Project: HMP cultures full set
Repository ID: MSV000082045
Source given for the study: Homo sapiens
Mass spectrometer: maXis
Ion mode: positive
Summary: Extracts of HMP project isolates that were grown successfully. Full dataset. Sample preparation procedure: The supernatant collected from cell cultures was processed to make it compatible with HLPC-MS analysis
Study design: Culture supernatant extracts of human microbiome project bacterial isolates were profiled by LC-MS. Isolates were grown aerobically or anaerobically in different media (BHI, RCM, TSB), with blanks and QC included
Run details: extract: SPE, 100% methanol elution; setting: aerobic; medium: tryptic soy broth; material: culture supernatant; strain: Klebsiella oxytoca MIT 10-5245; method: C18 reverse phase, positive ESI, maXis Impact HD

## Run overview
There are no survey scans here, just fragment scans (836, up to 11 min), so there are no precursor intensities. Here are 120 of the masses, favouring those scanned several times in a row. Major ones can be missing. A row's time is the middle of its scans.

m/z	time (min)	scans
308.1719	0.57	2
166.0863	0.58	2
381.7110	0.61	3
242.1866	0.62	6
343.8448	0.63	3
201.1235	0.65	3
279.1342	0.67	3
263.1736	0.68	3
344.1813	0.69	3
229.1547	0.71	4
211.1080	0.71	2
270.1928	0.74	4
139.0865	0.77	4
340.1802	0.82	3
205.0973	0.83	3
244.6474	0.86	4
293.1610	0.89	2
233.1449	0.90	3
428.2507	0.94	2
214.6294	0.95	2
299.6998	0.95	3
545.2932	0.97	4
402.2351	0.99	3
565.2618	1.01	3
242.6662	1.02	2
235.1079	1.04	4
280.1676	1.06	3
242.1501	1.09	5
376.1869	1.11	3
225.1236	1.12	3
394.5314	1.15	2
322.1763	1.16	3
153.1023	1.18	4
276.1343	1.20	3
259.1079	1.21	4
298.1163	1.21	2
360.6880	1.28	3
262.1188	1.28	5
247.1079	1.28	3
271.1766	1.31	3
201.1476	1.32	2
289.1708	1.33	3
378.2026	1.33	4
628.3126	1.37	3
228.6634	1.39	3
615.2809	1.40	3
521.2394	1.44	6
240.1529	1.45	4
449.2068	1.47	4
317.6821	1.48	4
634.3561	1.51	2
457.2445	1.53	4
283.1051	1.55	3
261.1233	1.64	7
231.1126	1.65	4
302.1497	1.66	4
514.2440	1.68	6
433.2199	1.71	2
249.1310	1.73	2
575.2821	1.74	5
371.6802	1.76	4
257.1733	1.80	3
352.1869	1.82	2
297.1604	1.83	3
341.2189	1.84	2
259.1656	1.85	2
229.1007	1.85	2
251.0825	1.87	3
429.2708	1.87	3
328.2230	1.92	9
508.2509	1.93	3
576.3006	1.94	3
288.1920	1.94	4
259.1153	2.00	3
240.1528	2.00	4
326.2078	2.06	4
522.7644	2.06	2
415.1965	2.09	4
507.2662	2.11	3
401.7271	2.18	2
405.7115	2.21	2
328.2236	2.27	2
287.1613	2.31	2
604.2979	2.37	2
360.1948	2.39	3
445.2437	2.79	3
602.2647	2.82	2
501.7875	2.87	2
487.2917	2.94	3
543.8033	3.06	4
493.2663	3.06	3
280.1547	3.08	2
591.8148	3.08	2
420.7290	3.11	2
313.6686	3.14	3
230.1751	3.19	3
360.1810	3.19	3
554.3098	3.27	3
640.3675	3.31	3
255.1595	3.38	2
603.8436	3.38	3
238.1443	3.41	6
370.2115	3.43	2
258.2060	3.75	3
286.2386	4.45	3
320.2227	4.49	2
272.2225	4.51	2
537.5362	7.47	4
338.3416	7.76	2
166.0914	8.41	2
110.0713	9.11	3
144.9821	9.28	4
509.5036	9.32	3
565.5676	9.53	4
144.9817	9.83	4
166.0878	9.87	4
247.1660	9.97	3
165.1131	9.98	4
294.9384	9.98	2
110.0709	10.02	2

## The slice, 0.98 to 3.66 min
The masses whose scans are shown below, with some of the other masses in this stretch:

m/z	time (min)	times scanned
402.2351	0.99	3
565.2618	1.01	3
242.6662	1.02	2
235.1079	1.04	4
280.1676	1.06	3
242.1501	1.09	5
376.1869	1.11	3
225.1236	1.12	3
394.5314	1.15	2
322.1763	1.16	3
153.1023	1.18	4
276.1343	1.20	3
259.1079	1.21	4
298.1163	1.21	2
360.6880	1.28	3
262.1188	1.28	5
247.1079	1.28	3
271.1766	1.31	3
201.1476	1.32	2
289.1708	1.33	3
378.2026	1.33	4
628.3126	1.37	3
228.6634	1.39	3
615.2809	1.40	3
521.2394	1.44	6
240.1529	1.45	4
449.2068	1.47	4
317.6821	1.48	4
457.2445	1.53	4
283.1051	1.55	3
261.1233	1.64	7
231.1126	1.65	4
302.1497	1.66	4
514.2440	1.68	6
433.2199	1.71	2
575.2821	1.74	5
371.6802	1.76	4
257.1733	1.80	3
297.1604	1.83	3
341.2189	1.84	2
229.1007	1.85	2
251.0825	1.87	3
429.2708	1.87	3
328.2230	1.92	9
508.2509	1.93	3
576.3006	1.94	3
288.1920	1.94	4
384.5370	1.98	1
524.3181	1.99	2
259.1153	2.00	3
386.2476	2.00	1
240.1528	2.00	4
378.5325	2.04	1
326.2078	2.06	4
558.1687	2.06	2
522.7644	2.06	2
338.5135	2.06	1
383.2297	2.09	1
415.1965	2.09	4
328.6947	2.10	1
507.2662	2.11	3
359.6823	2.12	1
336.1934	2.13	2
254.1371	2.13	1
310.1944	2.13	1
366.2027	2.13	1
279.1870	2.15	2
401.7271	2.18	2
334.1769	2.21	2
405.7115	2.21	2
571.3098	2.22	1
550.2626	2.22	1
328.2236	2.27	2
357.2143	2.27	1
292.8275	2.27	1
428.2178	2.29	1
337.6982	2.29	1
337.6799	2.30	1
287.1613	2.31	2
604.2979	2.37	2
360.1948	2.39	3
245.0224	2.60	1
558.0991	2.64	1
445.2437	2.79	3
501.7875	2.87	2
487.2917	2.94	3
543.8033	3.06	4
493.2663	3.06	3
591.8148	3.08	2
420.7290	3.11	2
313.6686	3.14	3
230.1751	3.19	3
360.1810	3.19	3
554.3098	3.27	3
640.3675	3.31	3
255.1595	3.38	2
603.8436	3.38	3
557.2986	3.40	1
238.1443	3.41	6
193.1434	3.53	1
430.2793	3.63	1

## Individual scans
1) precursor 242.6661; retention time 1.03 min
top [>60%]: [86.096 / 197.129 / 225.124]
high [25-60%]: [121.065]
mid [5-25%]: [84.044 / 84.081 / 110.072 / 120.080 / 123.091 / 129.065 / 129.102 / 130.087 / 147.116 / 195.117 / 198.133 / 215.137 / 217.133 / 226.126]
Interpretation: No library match. Formula: undetermined.

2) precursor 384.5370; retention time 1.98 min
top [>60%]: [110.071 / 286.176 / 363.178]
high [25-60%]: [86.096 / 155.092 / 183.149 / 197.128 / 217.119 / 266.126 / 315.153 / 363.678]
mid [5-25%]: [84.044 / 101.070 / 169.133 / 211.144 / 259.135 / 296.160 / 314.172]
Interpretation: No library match. Formula: undetermined. Low-mass fragments fit 101.070 C4H9N2O+, 86.096 C5H12N+, 84.044 C4H6NO+. Possible markers: 86.096 (leucine or isoleucine immonium), 84.044 (glutamate or glutamine fragment).

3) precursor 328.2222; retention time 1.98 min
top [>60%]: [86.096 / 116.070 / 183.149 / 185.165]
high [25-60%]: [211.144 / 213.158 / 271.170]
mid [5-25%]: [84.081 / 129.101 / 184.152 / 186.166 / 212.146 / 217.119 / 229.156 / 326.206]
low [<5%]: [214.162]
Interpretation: Ion C16H30N3O4+, likely [M+H]+ of C16H29N3O4; structure open. Class: Carboxylic acids and derivatives.
Fragment ions:
84.081 C5H10N+
86.096 C5H12N+
116.070 C5H10NO2+
183.149 C10H19N2O+
185.165 C10H21N2O+
211.144 C11H19N2O2+
213.158 C11H21N2O2+
217.119 C9H17N2O4+
229.156 C11H21N2O3+
Candidates for C16H29N3O4 [M+H]+, with the chance of each:
Val-Leu-Pro, CC(C)CC(NC(=O)C(N)C(C)C)C(=O)N1CCCC1C(=O)O: 0.29
Val-Ile-Pro, CCC(C)C(NC(=O)C(N)C(C)C)C(=O)N1CCCC1C(=O)O: 0.15
Ile-Val-Pro, CCC(C)C(N)C(=O)NC(C(=O)N1CCCC1C(=O)O)C(C)C: 0.03
Leu-Val-Pro, CC(C)CC(N)C(=O)NC(C(=O)N1CCCC1C(=O)O)C(C)C: 0.03
something else: 0.50

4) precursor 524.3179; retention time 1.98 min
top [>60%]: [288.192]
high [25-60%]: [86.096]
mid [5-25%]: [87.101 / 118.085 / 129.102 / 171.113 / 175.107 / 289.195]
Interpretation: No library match. Formula: undetermined. Low-mass fragments fit 118.085 C5H12NO2+, 86.096 C5H12N+. Possible markers: 86.096 (leucine or isoleucine immonium).

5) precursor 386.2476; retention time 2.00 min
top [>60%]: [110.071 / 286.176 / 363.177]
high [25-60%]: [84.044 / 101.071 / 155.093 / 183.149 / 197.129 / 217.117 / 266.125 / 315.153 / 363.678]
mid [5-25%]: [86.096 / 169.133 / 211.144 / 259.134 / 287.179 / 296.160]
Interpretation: Ion formula probably C18H33N4O5+. What was isolated is the M+1 isotope of that ion.

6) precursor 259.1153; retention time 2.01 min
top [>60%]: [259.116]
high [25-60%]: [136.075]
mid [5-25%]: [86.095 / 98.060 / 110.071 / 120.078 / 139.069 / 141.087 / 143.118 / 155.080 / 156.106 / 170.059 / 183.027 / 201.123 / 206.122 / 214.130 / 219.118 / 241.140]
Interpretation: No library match. Formula: undetermined. Low-mass fragments fit 143.118 C7H15N2O+.

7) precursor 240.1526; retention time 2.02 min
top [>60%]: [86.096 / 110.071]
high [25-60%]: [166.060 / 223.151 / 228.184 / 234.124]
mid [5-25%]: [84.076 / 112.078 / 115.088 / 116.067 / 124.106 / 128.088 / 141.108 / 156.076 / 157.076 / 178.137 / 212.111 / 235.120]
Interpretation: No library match. Formula: undetermined. Low-mass fragments fit 86.096 C5H12N+. Possible markers: 86.096 (leucine or isoleucine immonium).

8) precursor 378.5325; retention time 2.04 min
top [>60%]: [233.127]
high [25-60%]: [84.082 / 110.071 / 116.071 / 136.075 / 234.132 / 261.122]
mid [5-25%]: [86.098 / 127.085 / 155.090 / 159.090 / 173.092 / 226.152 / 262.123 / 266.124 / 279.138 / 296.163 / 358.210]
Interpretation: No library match. Formula: undetermined. Low-mass fragments fit 116.071 C5H10NO2+, 84.082 C5H10N+. Possible markers: 84.082 (lysine or pipecolate immonium).

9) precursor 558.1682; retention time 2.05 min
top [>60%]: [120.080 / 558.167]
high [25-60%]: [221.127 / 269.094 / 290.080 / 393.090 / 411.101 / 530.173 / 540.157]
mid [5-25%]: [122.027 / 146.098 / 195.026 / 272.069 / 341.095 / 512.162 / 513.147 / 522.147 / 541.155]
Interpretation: Ion C22H32N5O8S2+, likely [M+H]+ of C22H31N5O8S2; structure open.
Fragment ions:
122.027 C3H8NO2S+
146.098 C10H12N+
512.162 C21H30N5O6S2+
513.147 C21H29N4O7S2+
522.147 C22H28N5O6S2+
530.173 C21H32N5O7S2+
540.157 C22H30N5O7S2+
558.167 C22H32N5O8S2+ (precursor)

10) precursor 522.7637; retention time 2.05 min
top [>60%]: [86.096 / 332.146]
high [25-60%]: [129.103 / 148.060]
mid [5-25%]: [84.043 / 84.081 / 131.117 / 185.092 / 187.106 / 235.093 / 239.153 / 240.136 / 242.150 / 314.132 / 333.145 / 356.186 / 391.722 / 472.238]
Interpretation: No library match. Formula: undetermined. Low-mass fragments fit 86.096 C5H12N+, 84.081 C5H10N+. Possible markers: 86.096 (leucine or isoleucine immonium), 84.081 (lysine or pipecolate immonium).

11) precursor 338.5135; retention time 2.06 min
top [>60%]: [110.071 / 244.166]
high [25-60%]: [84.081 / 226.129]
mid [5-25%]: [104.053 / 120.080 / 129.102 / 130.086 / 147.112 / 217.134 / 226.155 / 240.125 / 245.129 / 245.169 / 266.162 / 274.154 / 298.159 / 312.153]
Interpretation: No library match. Formula: undetermined. Low-mass fragments fit 84.081 C5H10N+. Possible markers: 84.081 (lysine or pipecolate immonium).

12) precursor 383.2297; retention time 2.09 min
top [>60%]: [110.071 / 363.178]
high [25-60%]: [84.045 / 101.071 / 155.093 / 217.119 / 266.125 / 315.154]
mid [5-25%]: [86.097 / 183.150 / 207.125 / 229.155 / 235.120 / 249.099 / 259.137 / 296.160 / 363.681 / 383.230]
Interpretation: Ion C18H31N4O5+, likely [M+H]+ of C18H30N4O5; structure open. A better scan would help confirm this.
Fragment ions:
84.045 C4H6NO+
86.097 C5H12N+
101.071 C4H9N2O+
110.071 C5H8N3+
155.093 C6H11N4O+
183.150 C10H19N2O+
207.125 C10H15N4O+
217.119 C9H17N2O4+
229.155 C11H21N2O3+
235.120 C11H15N4O2+
249.099 C13H15NO4+•
266.125 C13H18N2O4+•
296.160 C14H22N3O4+
383.230 C18H31N4O5+ (precursor)
Candidates for C18H30N4O5 [M+H]+, with the chance of each:
CC(C)CC(NC(=O)C1CCCN1C(=O)CNC(=O)C1CCCN1)C(=O)O (in silico): 0.07
CCC(C)C(NC(=O)C1CCCN1C(=O)CNC(=O)C1CCCN1)C(=O)O (in silico): 0.06
something else: 0.87

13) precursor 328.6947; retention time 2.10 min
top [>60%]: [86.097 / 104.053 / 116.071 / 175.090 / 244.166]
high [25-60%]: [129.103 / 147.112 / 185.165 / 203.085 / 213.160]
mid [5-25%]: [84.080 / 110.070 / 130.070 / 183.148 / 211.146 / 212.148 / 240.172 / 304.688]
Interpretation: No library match. Formula: undetermined. Low-mass fragments fit 116.071 C5H10NO2+, 86.097 C5H12N+, 84.080 C5H10N+. Possible markers: 86.097 (leucine or isoleucine immonium), 84.080 (lysine or pipecolate immonium).

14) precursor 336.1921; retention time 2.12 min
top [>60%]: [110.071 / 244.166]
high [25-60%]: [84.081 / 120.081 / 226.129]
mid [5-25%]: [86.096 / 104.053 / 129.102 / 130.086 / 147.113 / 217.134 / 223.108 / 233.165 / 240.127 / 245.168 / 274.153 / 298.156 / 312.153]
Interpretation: [M+H]+ of C17H25N3O4; a weak lead is Leu-Phe-Gly, CC(C)CC(N)C(=O)NC(Cc1ccccc1)C(=O)NCC(=O)O or something close to it. Class: Polypeptides. A better scan would help confirm this.
Fragment ions:
84.081 C5H10N+
86.096 C5H12N+
110.071 C5H8N3+
129.102 C6H13N2O+
130.086 C6H12NO2+
147.113 C6H15N2O2+
217.134 C13H17N2O+
223.108 C11H15N2O3+
233.165 C14H21N2O+
240.127 C15H16N2O+•
244.166 C11H22N3O3+
274.153 C15H20N3O2+
Candidates for C17H25N3O4 [M+H]+, with the chance of each:
Leu-Phe-Gly, CC(C)CC(N)C(=O)NC(Cc1ccccc1)C(=O)NCC(=O)O: 0.31
Ile-Phe-Gly, CCC(C)C(N)C(=O)NC(Cc1ccccc1)C(=O)NCC(=O)O: 0.05
something else: 0.64

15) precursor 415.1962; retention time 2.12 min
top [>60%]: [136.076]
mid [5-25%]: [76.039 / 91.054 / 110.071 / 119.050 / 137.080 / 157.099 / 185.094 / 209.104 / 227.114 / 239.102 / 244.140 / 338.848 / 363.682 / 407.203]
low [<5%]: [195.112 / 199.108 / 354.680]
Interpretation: Ion C21H27N4O5+, likely [M+H]+ of C21H26N4O5; structure open. A better scan would help confirm this.
Fragment ions:
76.039 C2H6NO2+
91.054 C7H7+
110.071 C5H8N3+
119.050 C8H7O+
136.076 C8H10NO+
195.112 C10H15N2O2+
199.108 C9H15N2O3+
209.104 C9H13N4O2+
227.114 C9H15N4O3+
239.102 C11H15N2O4+

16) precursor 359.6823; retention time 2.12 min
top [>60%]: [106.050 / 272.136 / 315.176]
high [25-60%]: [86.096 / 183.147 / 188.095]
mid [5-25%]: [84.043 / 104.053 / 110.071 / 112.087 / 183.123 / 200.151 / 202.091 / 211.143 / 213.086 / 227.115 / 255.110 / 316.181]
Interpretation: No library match. Formula: undetermined. Low-mass fragments fit 106.050 C3H8NO3+, 86.096 C5H12N+. Possible markers: 86.096 (leucine or isoleucine immonium).

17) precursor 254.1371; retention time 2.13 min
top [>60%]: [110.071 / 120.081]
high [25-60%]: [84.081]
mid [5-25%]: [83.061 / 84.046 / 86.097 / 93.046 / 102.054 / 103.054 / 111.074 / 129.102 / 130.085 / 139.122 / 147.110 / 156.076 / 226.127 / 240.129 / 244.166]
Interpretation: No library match. Formula: undetermined. Low-mass fragments fit 103.054 C8H7+, 102.054 C4H8NO2+, 86.097 C5H12N+, 84.081 C5H10N+, 83.061 C4H7N2+. Possible markers: 84.081 (lysine or pipecolate immonium).

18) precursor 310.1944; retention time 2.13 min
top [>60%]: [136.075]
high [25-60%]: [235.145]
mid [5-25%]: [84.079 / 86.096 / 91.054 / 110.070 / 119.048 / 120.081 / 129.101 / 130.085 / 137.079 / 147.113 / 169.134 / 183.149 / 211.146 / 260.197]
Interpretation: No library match. Ranked ion formulas (unconfirmed): C16H28N3OS+ 0.10. Low-mass fragments fit 169.134 C9H17N2O+, 91.054 C7H7+, 86.096 C5H12N+.

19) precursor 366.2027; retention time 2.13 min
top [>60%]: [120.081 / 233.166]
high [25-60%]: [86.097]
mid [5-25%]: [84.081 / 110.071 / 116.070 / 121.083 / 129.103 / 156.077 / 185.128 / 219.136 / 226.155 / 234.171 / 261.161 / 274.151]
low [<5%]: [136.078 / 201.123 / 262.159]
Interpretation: [M+H]+ of C18H27N3O5; a weak lead is Phe-Leu-Ser, CC(C)CC(NC(=O)C(N)Cc1ccccc1)C(=O)NC(CO)C(=O)O or something close to it.
Fragment ions:
84.081 C5H10N+
86.097 C5H12N+
110.071 C5H8N3+
116.070 C5H10NO2+
129.103 C6H13N2O+
156.077 C6H10N3O2+
185.128 C9H17N2O2+
201.123 C9H17N2O3+
226.155 C11H20N3O2+
233.166 C14H21N2O+
261.161 C15H21N2O2+
Candidates for C18H27N3O5 [M+H]+, with the chance of each:
Phe-Ile-Ser, CCC(C)C(NC(=O)C(N)Cc1ccccc1)C(=O)NC(CO)C(=O)O: 0.17
Phe-Leu-Ser, CC(C)CC(NC(=O)C(N)Cc1ccccc1)C(=O)NC(CO)C(=O)O: 0.17
Leu-Phe-Ser, CC(C)CC(N)C(=O)NC(Cc1ccccc1)C(=O)NC(CO)C(=O)O: 0.03
something else: 0.63

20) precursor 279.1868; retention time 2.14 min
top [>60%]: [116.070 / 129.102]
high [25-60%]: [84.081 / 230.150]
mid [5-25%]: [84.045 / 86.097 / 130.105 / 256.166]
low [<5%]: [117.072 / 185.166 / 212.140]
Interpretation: Ion formula probably C19H23N2+. A better scan would help confirm this. Much of the strong signal is not assigned to this ion.

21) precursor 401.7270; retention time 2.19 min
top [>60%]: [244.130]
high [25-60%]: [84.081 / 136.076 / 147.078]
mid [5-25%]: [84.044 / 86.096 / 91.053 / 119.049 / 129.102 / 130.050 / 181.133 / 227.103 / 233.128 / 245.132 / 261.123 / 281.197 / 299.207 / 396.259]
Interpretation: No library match. Formula: undetermined. Low-mass fragments fit 130.050 C5H8NO3+, 86.096 C5H12N+, 84.081 C5H10N+, 84.044 C4H6NO+. Possible markers: 84.081 (lysine or pipecolate immonium).

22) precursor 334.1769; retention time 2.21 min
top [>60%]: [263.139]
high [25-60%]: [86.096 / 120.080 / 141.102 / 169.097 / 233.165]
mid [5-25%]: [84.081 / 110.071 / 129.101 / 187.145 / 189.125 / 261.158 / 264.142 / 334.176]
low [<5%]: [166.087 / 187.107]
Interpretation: [M+H]+ of C17H23N3O4; probably Ala-Pro-Phe, CC(N)C(=O)N1CCCC1C(=O)NC(Cc1ccccc1)C(=O)O or a near isomer. Class: Polypeptides.
Fragment ions:
84.081 C5H10N+
86.096 C5H12N+
110.071 C5H8N3+
129.101 C6H13N2O+
141.102 C7H13N2O+
166.087 C9H12NO2+
169.097 C8H13N2O2+
187.107 C8H15N2O3+
187.145 C9H19N2O2+
233.165 C14H21N2O+
261.158 C15H21N2O2+
263.139 C14H19N2O3+
334.176 C17H24N3O4+ (precursor)

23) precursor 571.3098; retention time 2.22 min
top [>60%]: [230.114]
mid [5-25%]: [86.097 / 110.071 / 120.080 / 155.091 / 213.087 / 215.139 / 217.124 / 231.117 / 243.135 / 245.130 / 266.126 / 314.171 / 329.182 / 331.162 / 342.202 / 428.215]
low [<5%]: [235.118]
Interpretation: [M+H]+ of C25H42N6O9; a weak lead is CCC(C)C(NC(=O)C(N)CCC(=O)O)C(=O)NC(C(=O)N1CCCC1C(=O)NC(CC(N)=O)C(=O)O)C(C)C or something close to it.
Fragment ions:
86.097 C5H12N+
110.071 C5H8N3+
155.091 C6H11N4O+
215.139 C10H19N2O3+
230.114 C9H16N3O4+
245.130 C14H17N2O2+
266.126 C11H16N5O3+
314.171 C14H24N3O5+
331.162 C13H23N4O6+
342.202 C16H28N3O5+
Candidates for C25H42N6O9 [M+H]+, with the chance of each:
CCC(C)C(NC(=O)C(N)CCC(=O)O)C(=O)NC(C(=O)N1CCCC1C(=O)NC(CC(N)=O)C(=O)O)C(C)C: 0.13
something else: 0.87

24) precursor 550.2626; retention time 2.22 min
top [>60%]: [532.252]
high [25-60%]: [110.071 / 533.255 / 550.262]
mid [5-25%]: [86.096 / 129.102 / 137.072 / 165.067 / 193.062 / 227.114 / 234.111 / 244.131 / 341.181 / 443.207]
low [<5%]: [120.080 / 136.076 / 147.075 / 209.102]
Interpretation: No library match. Formula: undetermined. Losses from the precursor: H2O to 532.252. Low-mass fragments fit 86.096 C5H12N+.

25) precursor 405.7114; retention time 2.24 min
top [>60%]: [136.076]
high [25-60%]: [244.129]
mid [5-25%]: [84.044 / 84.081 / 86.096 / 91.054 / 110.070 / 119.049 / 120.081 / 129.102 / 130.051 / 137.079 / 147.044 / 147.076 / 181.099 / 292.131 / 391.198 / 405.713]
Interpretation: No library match. Formula: undetermined. Low-mass fragments fit 91.054 C7H7+, 86.096 C5H12N+, 84.081 C5H10N+, 84.044 C4H6NO+. Possible markers: 86.096 (leucine or isoleucine immonium), 84.081 (lysine or pipecolate immonium).

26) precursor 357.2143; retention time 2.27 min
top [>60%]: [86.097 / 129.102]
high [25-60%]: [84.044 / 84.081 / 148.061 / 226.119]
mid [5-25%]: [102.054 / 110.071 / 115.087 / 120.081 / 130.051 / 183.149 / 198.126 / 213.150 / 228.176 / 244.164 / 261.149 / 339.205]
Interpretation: Ion C16H29N4O5+, likely [M+H]+ of C16H28N4O5; structure open.
Fragment ions:
84.044 C4H6NO+
84.081 C5H10N+
86.097 C5H12N+
102.054 C4H8NO2+
110.071 C5H8N3+
115.087 C5H11N2O+
129.102 C6H13N2O+
130.051 C5H8NO3+
148.061 C5H10NO4+
183.149 C10H19N2O+
213.150 C12H21O3+
226.119 C10H16N3O3+
244.164 C11H22N3O3+
339.205 C16H27N4O4+

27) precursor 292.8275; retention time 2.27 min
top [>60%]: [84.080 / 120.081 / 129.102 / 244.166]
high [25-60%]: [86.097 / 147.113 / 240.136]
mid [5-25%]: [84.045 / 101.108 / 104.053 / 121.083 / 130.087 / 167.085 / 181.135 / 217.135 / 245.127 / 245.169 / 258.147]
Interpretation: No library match. Formula: undetermined. Low-mass fragments fit 86.097 C5H12N+, 84.080 C5H10N+, 84.045 C4H6NO+. Possible markers: 86.097 (leucine or isoleucine immonium), 84.080 (lysine or pipecolate immonium), 84.045 (glutamate or glutamine fragment).

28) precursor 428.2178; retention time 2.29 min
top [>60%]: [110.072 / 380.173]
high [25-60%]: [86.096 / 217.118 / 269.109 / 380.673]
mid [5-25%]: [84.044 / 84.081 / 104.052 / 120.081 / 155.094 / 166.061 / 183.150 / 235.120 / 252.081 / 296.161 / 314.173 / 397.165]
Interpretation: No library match. Formula: undetermined. Low-mass fragments fit 86.096 C5H12N+, 84.081 C5H10N+, 84.044 C4H6NO+. Possible markers: 86.096 (leucine or isoleucine immonium), 84.044 (glutamate or glutamine fragment).

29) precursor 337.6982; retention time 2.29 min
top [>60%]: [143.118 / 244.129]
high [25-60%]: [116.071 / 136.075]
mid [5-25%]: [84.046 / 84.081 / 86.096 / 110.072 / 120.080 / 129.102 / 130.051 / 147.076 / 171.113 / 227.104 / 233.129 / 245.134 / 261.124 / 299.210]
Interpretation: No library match. Formula: undetermined. Low-mass fragments fit 130.051 C5H8NO3+, 116.071 C5H10NO2+, 86.096 C5H12N+, 84.081 C5H10N+, 84.046 C4H6NO+. Possible markers: 86.096 (leucine or isoleucine immonium), 84.081 (lysine or pipecolate immonium).

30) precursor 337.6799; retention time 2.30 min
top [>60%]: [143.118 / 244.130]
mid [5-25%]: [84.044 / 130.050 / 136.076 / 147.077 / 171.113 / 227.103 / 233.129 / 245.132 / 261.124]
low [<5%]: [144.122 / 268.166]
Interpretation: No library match. Formula: undetermined. Low-mass fragments fit 130.050 C5H8NO3+, 84.044 C4H6NO+.

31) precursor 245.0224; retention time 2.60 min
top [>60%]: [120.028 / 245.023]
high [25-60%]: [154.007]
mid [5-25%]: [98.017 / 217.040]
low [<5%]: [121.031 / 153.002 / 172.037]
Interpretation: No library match. Ranked ion formulas (unconfirmed): C8H9N2O5S+ 0.76. Top candidate: [M+H]+ of C8H8N2O5S. If C8H9N2O5S+: fragment formulas: 153.002 C7H5O2S+, 120.028 C3H6NO4+.

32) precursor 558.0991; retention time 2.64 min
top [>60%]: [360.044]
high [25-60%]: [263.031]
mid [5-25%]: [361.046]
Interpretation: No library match. Formula: undetermined.

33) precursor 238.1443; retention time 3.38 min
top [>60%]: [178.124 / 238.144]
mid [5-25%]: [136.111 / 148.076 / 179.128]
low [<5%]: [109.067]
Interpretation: Ion C13H20NO3+, likely [M+H]+ of C13H19NO3; structure open.
Fragment ions:
136.111 C9H14N+
148.076 C9H10NO+
178.124 C11H16NO+
238.144 C13H20NO3+ (precursor)

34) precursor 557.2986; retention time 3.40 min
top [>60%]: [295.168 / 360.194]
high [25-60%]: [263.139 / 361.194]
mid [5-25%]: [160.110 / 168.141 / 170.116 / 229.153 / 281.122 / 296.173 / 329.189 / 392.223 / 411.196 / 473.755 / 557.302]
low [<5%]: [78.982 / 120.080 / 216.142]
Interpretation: Ion C29H41N4O7+, likely [M+H]+ of C29H40N4O7; structure open.
Fragment ions:
170.116 C9H16NO2+
229.153 C11H21N2O3+
263.139 C14H19N2O3+
295.168 C20H23O2+
329.189 C24H25O+
392.223 C25H30NO3+
557.302 C29H41N4O7+ (precursor)

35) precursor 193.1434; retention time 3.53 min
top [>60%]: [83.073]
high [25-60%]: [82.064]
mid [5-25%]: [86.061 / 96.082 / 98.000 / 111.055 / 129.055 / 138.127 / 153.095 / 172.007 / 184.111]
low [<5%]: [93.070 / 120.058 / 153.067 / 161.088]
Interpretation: Ion formula probably C10H17N4+. A better scan would help confirm this.
Fragment ions:
82.064 C5H8N+
93.070 C7H9+
138.127 C9H16N+

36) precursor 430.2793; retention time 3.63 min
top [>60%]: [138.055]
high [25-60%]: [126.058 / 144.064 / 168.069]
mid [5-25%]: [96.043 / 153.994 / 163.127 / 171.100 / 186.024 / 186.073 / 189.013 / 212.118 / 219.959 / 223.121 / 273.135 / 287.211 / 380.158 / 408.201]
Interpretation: Ion formula probably C22H40NO7+.

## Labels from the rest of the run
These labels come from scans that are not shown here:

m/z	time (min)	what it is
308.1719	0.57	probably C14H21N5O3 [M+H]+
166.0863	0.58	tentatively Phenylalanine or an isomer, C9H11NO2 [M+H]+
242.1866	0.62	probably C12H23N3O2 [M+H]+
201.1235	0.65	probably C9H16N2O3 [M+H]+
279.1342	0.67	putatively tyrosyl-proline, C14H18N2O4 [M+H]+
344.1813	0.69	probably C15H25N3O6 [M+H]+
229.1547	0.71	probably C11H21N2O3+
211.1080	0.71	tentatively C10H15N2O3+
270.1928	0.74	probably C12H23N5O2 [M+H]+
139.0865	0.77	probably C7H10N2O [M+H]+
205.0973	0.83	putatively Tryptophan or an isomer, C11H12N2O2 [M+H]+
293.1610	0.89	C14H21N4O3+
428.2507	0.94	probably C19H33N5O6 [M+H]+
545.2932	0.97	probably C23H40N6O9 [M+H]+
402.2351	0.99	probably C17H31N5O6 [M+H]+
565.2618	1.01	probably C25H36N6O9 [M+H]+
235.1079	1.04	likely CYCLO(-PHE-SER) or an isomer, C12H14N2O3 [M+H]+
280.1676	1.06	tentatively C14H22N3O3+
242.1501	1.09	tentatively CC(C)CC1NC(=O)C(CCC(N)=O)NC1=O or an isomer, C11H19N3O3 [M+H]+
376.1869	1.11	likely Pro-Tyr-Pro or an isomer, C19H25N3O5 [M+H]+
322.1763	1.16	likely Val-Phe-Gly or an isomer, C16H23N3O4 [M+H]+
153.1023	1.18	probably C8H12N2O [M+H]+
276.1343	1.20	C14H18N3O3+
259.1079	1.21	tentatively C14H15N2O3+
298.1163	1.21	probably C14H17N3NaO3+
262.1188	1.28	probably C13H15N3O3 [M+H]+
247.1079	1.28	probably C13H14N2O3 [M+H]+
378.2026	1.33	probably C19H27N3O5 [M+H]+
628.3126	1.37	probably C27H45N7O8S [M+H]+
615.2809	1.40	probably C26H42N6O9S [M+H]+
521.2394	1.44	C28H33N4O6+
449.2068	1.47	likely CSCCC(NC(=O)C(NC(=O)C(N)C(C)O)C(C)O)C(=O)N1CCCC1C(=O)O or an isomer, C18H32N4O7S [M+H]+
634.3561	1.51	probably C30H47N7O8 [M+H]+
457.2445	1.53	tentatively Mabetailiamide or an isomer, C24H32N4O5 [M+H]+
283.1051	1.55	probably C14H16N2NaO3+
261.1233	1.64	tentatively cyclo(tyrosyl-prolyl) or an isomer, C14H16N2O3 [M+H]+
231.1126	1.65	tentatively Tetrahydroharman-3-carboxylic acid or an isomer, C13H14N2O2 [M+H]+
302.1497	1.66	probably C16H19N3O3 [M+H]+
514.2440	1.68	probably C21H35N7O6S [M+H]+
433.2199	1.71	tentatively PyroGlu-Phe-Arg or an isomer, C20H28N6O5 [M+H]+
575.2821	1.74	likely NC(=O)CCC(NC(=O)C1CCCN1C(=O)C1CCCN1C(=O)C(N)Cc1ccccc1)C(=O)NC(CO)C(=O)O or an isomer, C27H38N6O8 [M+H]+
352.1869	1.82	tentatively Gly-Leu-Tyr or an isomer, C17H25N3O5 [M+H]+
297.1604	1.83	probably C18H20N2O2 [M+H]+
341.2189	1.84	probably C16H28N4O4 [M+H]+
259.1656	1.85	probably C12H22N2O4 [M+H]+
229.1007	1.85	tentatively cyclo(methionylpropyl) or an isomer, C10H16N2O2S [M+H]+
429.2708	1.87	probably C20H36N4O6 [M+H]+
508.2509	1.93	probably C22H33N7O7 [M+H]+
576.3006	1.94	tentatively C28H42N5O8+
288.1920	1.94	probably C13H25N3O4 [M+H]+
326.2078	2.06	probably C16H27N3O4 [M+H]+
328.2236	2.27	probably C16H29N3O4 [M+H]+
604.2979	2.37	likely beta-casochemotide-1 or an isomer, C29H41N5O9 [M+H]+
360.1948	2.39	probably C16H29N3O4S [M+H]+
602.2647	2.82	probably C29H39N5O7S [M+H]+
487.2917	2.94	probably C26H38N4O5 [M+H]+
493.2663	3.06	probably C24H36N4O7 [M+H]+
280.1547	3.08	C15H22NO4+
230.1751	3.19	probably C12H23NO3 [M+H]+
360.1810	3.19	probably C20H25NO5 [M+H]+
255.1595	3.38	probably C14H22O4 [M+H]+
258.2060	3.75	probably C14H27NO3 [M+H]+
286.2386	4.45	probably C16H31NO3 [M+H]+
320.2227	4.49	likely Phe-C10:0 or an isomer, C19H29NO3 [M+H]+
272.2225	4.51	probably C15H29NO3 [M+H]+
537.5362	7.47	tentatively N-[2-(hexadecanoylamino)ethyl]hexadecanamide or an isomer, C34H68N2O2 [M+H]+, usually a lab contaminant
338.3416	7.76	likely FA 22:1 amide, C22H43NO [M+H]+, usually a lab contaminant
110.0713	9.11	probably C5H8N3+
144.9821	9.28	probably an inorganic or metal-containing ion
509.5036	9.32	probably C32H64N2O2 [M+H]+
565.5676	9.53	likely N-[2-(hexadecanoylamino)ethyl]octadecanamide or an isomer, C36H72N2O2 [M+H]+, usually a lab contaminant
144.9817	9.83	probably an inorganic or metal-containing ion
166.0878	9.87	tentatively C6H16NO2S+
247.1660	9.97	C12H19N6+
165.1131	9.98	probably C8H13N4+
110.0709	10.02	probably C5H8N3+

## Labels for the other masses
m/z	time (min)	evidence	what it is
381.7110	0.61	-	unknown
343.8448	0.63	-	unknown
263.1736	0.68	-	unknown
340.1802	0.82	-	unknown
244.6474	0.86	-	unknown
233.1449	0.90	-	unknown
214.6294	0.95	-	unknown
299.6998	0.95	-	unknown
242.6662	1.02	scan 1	unknown
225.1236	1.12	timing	probably [M+H-NH3]+ of the molecule that gives 242.1501 (tentatively CC(C)CC1NC(=O)C(CCC(N)=O)NC1=O or an isomer)
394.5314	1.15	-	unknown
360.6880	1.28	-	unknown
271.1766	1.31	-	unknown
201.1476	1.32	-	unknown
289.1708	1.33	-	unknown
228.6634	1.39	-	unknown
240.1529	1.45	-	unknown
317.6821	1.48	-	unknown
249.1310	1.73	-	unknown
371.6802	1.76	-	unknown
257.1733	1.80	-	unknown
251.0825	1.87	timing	probably [M+Na]+ of the molecule that gives 229.1007 (tentatively cyclo(methionylpropyl) or an isomer)
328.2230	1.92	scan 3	probably C16H29N3O4 [M+H]+
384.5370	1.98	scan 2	unknown
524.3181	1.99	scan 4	unknown
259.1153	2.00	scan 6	unknown
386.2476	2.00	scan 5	perhaps an isotope peak of C18H33N4O5+
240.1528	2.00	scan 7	unknown
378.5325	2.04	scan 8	unknown
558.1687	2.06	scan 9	probably C22H31N5O8S2 [M+H]+
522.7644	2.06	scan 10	unknown
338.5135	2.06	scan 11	unknown
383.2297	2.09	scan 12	probably C18H30N4O5 [M+H]+
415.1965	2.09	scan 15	probably C21H26N4O5 [M+H]+
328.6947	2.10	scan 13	unknown
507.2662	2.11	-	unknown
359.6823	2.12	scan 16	unknown
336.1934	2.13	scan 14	tentatively Leu-Phe-Gly or an isomer, C17H25N3O4 [M+H]+
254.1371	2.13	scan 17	unknown
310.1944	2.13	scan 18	unknown
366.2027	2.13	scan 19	tentatively Phe-Leu-Ser or an isomer, C18H27N3O5 [M+H]+
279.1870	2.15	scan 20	tentatively C19H23N2+ (the spectrum may be mixed)
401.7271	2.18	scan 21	unknown
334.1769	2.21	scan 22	likely Ala-Pro-Phe or an isomer, C17H23N3O4 [M+H]+
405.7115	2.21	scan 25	unknown
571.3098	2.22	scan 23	tentatively CCC(C)C(NC(=O)C(N)CCC(=O)O)C(=O)NC(C(=O)N1CCCC1C(=O)NC(CC(N)=O)C(=O)O)C(C)C or an isomer, C25H42N6O9 [M+H]+
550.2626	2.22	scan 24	unknown
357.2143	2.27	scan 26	probably C16H28N4O5 [M+H]+
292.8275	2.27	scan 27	unknown
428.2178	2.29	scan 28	unknown
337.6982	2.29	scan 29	unknown
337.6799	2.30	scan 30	unknown
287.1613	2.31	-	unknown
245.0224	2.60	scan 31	unknown
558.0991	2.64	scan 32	unknown
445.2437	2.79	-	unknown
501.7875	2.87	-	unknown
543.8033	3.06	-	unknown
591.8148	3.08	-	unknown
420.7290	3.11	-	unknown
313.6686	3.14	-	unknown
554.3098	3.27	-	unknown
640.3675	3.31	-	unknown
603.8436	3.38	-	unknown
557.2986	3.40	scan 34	probably C29H40N4O7 [M+H]+
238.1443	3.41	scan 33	probably C13H19NO3 [M+H]+
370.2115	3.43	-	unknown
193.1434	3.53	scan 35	tentatively C10H17N4+
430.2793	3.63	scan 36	tentatively C22H40NO7+
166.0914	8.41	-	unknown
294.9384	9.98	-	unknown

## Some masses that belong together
- At 1.09 min, 2 masses probably come from one molecule, tentatively CC(C)CC1NC(=O)C(CCC(N)=O)NC1=O or an isomer (C11H19N3O3): 242.1501 [M+H]+ and 225.1236 [M+H-NH3]+.
- At 1.85 min, 2 masses probably come from one molecule, tentatively cyclo(methionylpropyl) or an isomer (C10H16N2O2S): 229.1007 [M+H]+ and 251.0825 [M+Na]+.